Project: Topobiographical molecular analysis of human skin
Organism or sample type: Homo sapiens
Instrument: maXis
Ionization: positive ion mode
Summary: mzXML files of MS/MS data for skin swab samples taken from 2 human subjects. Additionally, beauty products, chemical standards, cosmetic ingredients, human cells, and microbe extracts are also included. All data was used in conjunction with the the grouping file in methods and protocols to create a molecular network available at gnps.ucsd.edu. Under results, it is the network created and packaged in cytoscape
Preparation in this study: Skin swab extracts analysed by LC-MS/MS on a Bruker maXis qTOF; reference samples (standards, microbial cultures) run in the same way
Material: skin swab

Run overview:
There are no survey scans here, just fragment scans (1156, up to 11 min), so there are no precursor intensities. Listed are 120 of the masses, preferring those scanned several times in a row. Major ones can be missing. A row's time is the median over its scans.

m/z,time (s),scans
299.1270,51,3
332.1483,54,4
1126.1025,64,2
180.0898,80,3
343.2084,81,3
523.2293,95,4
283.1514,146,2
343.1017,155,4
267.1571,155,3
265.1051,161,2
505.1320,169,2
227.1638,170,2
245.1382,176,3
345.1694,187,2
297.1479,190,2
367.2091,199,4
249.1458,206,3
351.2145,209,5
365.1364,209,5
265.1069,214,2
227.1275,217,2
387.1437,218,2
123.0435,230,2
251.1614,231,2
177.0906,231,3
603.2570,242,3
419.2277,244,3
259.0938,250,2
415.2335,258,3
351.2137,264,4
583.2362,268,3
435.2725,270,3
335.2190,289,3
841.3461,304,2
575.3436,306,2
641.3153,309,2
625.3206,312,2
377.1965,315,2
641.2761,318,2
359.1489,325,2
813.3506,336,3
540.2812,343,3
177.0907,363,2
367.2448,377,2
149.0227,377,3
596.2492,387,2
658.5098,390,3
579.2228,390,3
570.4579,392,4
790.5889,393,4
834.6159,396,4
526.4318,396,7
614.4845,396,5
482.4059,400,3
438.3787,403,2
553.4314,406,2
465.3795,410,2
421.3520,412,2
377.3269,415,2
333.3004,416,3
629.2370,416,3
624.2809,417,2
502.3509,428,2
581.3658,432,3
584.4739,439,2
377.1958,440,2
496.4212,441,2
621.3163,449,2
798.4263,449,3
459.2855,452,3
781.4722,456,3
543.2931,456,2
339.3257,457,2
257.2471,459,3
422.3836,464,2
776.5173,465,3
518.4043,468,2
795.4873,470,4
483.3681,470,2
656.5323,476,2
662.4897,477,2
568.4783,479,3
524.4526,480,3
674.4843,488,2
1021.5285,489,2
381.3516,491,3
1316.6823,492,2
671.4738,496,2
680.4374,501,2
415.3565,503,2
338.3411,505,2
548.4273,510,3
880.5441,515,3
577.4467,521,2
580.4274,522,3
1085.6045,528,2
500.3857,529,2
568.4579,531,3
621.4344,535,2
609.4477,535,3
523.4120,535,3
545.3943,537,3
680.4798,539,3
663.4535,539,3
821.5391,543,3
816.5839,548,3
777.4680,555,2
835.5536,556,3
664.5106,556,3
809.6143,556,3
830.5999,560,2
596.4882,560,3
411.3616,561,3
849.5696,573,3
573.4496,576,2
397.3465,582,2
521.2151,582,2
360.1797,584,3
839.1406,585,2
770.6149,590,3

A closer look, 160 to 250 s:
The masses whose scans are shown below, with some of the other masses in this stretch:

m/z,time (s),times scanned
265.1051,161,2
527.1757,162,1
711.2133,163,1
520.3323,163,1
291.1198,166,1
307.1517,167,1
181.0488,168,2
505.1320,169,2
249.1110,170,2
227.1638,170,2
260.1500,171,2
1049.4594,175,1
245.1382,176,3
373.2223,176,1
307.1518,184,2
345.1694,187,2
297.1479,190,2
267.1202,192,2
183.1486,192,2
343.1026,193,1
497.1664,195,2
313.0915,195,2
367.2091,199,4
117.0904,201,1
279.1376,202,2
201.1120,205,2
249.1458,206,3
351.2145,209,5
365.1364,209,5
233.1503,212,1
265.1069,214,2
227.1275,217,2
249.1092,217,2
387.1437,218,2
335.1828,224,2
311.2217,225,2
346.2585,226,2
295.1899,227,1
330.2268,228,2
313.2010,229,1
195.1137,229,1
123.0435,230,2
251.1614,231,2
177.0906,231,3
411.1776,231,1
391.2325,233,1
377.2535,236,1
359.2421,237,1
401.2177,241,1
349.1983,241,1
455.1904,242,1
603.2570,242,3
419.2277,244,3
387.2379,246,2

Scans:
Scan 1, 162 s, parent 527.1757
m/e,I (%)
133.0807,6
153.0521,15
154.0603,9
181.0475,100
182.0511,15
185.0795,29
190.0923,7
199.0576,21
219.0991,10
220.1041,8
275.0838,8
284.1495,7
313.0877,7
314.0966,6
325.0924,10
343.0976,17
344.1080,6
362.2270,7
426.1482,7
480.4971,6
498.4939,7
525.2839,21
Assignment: Likely formula C24H30O13 ([M+H]+, ion C24H31O13+). A better scan would help confirm this.
Ranked candidates for C24H30O13 [M+H]+: COc1cc(C(=O)OCC2OC(Oc3cc(OC)c(OC)c(OC)c3)C(O)C(O)C2O)cc(OC)c1O, p=0.16; COc1cc(OC)c(OC2OC(COC(=O)c3cc(OC)c(O)c(OC)c3)C(O)C(O)C2O)c(OC)c1 (in silico), p=0.03; something else, p=0.81
Assigned peaks: 343.0976 C15H19O9+; 325.0924 C15H17O8+; 313.0877 C14H17O8+; 219.0991 C13H15O3+; 199.0576 C9H11O5+; 185.0795 C9H13O4+; 181.0475 C9H9O4+; 153.0521 C8H9O3+

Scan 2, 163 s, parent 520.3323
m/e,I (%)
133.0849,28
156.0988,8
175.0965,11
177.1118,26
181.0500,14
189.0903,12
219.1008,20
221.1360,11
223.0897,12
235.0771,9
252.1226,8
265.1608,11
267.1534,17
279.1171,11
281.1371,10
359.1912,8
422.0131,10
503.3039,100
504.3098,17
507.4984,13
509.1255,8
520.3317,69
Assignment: Tentative composition C22H50NO12+. This ion alone may not settle the call.
Assigned peaks: 520.3317 precursor; 503.3039 C22H47O12+; 359.1912 C14H31O10+; 281.1371 C15H21O5+; 265.1608 C12H25O6+; 252.1226 C13H18NO4+; 235.0771 C9H15O7+; 221.1360 C10H21O5+; 219.1008 C13H15O3+; 189.0903 C12H13O2+; 181.0500 C9H9O4+; 177.1118 C8H17O4+; 175.0965 C8H15O4+; 133.0849 C6H13O3+

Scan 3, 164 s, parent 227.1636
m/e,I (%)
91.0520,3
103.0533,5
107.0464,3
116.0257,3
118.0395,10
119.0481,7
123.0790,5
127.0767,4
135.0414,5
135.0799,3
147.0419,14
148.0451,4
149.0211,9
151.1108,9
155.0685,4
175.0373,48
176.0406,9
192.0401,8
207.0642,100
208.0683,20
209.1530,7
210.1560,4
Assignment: Tentative composition C13H23O3+. A better scan would help confirm this. Some main peaks are unassigned, so the spectrum may be mixed.

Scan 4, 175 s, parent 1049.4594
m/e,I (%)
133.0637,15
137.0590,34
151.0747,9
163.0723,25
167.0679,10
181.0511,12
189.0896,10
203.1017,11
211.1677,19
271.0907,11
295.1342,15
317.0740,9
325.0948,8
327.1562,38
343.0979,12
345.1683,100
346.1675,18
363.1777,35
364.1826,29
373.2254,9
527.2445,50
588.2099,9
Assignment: Composition C52H73O22+; not identified further.
Assigned peaks: 363.1777 C20H27O6+; 345.1683 C20H25O5+; 327.1562 C20H23O4+; 211.1677 C13H23O2+; 189.0896 C12H13O2+; 167.0679 C9H11O3+; 151.0747 C9H11O2+; 137.0590 C8H9O2+; 133.0637 C9H9O+

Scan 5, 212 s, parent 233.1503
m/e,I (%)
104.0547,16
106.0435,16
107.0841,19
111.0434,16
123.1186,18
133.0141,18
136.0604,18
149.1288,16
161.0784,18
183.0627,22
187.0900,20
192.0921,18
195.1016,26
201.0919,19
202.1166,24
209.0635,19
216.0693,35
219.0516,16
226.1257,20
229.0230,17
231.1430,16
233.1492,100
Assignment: Composition C13H22NaO2+; not identified further. This ion alone may not settle the call.

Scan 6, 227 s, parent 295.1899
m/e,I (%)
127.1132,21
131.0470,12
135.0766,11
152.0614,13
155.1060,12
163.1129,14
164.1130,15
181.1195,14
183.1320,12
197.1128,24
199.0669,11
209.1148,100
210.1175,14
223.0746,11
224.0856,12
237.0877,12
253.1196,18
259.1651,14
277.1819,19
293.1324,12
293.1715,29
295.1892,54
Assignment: Tentative composition C17H27O4+. A better scan would help confirm this.

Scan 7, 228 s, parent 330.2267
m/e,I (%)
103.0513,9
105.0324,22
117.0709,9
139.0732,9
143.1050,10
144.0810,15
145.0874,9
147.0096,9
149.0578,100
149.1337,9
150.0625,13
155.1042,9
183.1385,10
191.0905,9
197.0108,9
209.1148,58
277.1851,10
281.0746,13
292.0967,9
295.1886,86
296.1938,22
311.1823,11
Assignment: Tentative composition C17H32NO5+. A better scan would help confirm this.
Assigned peaks: 295.1886 C17H27O4+; 191.0905 C8H15O5+; 183.1385 C11H19O2+; 155.1042 C9H15O2+; 149.0578 C9H9O2+; 143.1050 C8H15O2+; 139.0732 C8H11O2+; 117.0709 C9H9+; 105.0324 C7H5O+

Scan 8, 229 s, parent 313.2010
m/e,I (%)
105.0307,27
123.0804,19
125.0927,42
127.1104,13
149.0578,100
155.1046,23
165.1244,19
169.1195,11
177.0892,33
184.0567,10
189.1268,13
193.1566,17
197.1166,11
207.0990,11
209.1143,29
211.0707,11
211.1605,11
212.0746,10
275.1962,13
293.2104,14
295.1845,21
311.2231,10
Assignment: Tentative composition C17H29O5+. A better scan would help confirm this.

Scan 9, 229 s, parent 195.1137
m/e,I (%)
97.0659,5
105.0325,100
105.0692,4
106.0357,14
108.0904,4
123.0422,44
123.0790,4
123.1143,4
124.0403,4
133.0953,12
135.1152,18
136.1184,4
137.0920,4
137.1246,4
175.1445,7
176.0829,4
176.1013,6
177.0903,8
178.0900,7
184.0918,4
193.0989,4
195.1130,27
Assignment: Tentative composition C10H15N2O2+. A better scan would help confirm this.
Assigned peaks: 195.1130 precursor; 123.1143 C9H15+; 123.0790 C8H11O+; 123.0422 C7H7O2+; 105.0692 C8H9+; 105.0325 C7H5O+; 97.0659 C6H9O+

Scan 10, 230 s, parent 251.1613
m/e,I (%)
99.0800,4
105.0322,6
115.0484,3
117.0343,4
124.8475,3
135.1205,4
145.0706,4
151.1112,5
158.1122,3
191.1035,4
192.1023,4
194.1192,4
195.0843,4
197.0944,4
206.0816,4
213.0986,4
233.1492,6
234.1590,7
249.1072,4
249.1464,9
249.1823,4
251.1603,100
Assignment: Tentative composition C15H23O3+. A better scan would help confirm this.

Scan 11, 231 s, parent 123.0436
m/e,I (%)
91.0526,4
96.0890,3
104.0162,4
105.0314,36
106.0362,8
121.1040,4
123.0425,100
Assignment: Likely formula C7H6O2 ([M+H]+, ion C7H7O2+).
Assigned peaks: 123.0425 precursor; 105.0314 C7H5O+

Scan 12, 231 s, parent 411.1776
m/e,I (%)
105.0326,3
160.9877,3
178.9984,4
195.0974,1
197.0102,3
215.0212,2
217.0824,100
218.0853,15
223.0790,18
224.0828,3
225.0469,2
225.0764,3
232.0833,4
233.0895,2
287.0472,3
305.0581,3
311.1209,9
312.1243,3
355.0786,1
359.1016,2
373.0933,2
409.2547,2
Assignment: Tentative composition C22H28NaO6+.
Assigned peaks: 311.1209 C17H20NaO4+

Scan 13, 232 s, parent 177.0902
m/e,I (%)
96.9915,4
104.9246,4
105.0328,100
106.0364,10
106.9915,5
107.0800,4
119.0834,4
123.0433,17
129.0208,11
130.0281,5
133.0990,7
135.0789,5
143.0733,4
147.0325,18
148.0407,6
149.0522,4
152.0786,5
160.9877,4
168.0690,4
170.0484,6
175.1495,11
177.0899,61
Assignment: Tentative composition C11H13O2+. A better scan would help confirm this.
Assigned peaks: 177.0899 precursor; 135.0789 C9H11O+; 133.0990 C10H13+; 123.0433 C7H7O2+; 119.0834 C9H11+; 105.0328 C7H5O+

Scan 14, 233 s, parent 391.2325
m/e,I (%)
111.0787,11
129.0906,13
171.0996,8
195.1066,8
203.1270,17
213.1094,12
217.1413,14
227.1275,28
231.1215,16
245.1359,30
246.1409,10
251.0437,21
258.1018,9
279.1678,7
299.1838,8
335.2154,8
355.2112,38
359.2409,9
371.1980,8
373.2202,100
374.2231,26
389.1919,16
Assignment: Tentative composition C19H35O8+.
Assigned peaks: 373.2202 C19H33O7+; 355.2112 C19H31O6+; 299.1838 C16H27O5+; 245.1359 C12H21O5+; 231.1215 C11H19O5+; 227.1275 C12H19O4+; 217.1413 C11H21O4+; 213.1094 C11H17O4+; 203.1270 C10H19O4+; 171.0996 C9H15O3+; 129.0906 C7H13O2+; 111.0787 C7H11O+

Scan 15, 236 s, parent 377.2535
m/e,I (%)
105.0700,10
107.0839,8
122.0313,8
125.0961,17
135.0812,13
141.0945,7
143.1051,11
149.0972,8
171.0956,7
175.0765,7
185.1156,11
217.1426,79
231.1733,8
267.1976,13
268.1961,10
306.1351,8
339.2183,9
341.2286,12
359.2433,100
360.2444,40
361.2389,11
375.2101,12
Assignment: Tentative composition C19H37O7+.
Assigned peaks: 359.2433 C19H35O6+; 341.2286 C19H33O5+; 231.1733 C16H23O+; 217.1426 C11H21O4+; 185.1156 C10H17O3+; 143.1051 C8H15O2+; 135.0812 C9H11O+; 125.0961 C8H13O+; 107.0839 C8H11+; 105.0700 C8H9+

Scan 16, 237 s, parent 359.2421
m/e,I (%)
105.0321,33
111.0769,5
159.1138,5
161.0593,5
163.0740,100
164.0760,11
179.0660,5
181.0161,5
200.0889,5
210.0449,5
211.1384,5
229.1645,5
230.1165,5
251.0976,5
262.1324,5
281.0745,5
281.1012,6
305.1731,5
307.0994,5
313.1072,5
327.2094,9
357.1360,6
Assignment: Tentative composition C19H35O6+. This ion alone may not settle the call.
Assigned peaks: 163.0740 C10H11O2+; 161.0593 C10H9O2+; 105.0321 C7H5O+

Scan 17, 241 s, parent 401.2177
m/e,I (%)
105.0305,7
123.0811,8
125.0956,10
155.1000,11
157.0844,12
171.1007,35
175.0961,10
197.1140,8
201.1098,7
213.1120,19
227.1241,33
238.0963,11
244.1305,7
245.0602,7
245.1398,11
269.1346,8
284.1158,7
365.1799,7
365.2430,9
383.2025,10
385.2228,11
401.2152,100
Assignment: Tentatively (AA-BD)2 cylic, O=C1CCCCC(=O)OCCCCOC(=O)CCCCC(=O)OCCCCO1 or a related isomer (C20H32O8, [M+H]+). A better scan would help confirm this.
Ranked candidates for C20H32O8 [M+H]+: (AA-BD)2 cylic, O=C1CCCCC(=O)OCCCCOC(=O)CCCCC(=O)OCCCCO1, p=0.23; 1,4,13,16-tetraoxacyclotetracosane-5,12,17,24-tetrone, O=C1CCCCCCC(=O)OCCOC(=O)CCCCCCC(=O)OCCO1, p=0.09; 1,6,13,18-tetraoxacyclotetracosane-2,5,14,17-tetrone, O=C1CCC(=O)OCCCCCCOC(=O)CCC(=O)OCCCCCCO1, p=0.03; something else, p=0.65
Assigned peaks: 401.2152 precursor; 383.2025 C20H31O7+; 269.1346 C14H21O5+; 245.1398 C12H21O5+; 227.1241 C12H19O4+; 213.1120 C11H17O4+; 201.1098 C10H17O4+; 197.1140 C11H17O3+; 175.0961 C8H15O4+; 171.1007 C9H15O3+; 157.0844 C8H13O3+; 125.0956 C8H13O+; 123.0811 C8H11O+

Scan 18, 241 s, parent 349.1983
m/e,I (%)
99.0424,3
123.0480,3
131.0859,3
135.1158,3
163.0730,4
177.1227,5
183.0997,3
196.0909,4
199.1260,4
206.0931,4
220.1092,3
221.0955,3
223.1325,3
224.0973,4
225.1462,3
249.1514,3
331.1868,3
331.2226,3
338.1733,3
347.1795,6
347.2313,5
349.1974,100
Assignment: Tentative composition C18H30NaO5+. This ion alone may not settle the call.

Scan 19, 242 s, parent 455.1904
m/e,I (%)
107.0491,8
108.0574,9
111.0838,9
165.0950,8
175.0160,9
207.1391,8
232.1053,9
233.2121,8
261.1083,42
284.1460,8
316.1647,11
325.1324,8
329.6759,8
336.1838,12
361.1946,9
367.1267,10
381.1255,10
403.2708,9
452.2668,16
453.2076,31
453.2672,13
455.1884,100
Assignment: Tentative composition C20H32NaO10+. This ion alone may not settle the call.

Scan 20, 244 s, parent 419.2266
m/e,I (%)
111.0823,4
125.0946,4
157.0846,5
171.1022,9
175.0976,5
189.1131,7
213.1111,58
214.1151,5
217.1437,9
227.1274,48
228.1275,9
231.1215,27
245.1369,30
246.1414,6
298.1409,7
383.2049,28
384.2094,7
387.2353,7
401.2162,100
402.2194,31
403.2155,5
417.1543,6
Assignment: Tentative composition C20H35O9+.
Assigned peaks: 401.2162 C20H33O8+; 383.2049 C20H31O7+; 245.1369 C12H21O5+; 231.1215 C11H19O5+; 227.1274 C12H19O4+; 217.1437 C11H21O4+; 213.1111 C11H17O4+; 189.1131 C9H17O4+; 175.0976 C8H15O4+; 171.1022 C9H15O3+; 157.0846 C8H13O3+; 125.0946 C8H13O+

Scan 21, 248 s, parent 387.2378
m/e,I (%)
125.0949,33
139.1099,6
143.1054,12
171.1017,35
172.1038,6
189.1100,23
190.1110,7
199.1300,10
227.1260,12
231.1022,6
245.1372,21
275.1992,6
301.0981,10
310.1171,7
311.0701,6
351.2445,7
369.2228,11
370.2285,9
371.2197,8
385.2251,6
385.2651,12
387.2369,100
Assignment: Composition C20H35O7+; not identified further. This ion alone may not settle the call.
Assigned peaks: 387.2369 precursor; 369.2228 C20H33O6+; 275.1992 C18H27O2+; 245.1372 C12H21O5+; 227.1260 C12H19O4+; 199.1300 C11H19O3+; 189.1100 C9H17O4+; 171.1017 C9H15O3+; 143.1054 C8H15O2+; 139.1099 C9H15O+; 125.0949 C8H13O+

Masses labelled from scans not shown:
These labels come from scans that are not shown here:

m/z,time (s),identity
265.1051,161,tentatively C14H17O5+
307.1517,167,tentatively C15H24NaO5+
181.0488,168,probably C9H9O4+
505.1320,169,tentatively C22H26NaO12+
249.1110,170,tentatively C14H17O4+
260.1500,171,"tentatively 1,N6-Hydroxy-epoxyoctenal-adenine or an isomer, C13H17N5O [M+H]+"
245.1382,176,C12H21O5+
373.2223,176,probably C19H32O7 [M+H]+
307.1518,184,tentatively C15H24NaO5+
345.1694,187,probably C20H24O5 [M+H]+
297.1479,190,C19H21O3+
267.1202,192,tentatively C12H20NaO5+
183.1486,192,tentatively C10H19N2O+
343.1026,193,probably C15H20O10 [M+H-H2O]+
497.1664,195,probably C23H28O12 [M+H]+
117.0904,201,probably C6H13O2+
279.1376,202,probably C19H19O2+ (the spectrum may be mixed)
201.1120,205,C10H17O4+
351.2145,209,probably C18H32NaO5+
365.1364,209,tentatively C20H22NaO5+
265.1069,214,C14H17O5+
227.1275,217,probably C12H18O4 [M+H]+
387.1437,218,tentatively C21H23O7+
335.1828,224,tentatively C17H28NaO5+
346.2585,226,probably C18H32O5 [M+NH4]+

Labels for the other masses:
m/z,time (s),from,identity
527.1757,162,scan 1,probably C24H30O13 [M+H]+
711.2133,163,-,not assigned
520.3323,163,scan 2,tentatively C22H50NO12+
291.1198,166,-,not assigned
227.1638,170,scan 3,tentatively C13H23O3+ (the spectrum may be mixed)
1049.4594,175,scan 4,C52H73O22+
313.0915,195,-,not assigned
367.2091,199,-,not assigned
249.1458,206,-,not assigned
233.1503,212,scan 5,probably C13H22NaO2+
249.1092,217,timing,probably [M+Na]+ of the molecule that gives 227.1275 (C12H18O4)
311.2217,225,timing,probably [M+H-H2O]+ of the molecule that gives 346.2585 (C18H32O5)
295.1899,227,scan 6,tentatively C17H27O4+
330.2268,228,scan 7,tentatively C17H32NO5+
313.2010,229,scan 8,tentatively C17H29O5+
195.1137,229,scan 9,tentatively C10H15N2O2+
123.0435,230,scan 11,probably C7H6O2 [M+H]+
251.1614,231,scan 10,tentatively C15H23O3+
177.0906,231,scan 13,tentatively C11H13O2+
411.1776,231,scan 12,tentatively C22H28NaO6+
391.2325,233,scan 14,tentatively C19H35O8+
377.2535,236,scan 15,tentatively C19H37O7+
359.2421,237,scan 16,tentatively C19H35O6+
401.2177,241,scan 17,"tentatively (AA-BD)2 cylic or an isomer, C20H32O8 [M+H]+, usually a lab contaminant"
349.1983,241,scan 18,tentatively C18H30NaO5+
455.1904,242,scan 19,tentatively C20H32NaO10+
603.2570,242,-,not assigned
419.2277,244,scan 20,tentatively C20H35O9+
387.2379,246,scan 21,probably C20H35O7+

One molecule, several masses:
- At 217 s, 2 masses probably come from one molecule, C12H18O4: 227.1275 [M+H]+ and 249.1092 [M+Na]+.
- At 226 s, 2 masses probably come from one molecule, C18H32O5: 346.2585 [M+NH4]+ and 311.2217 [M+H-H2O]+.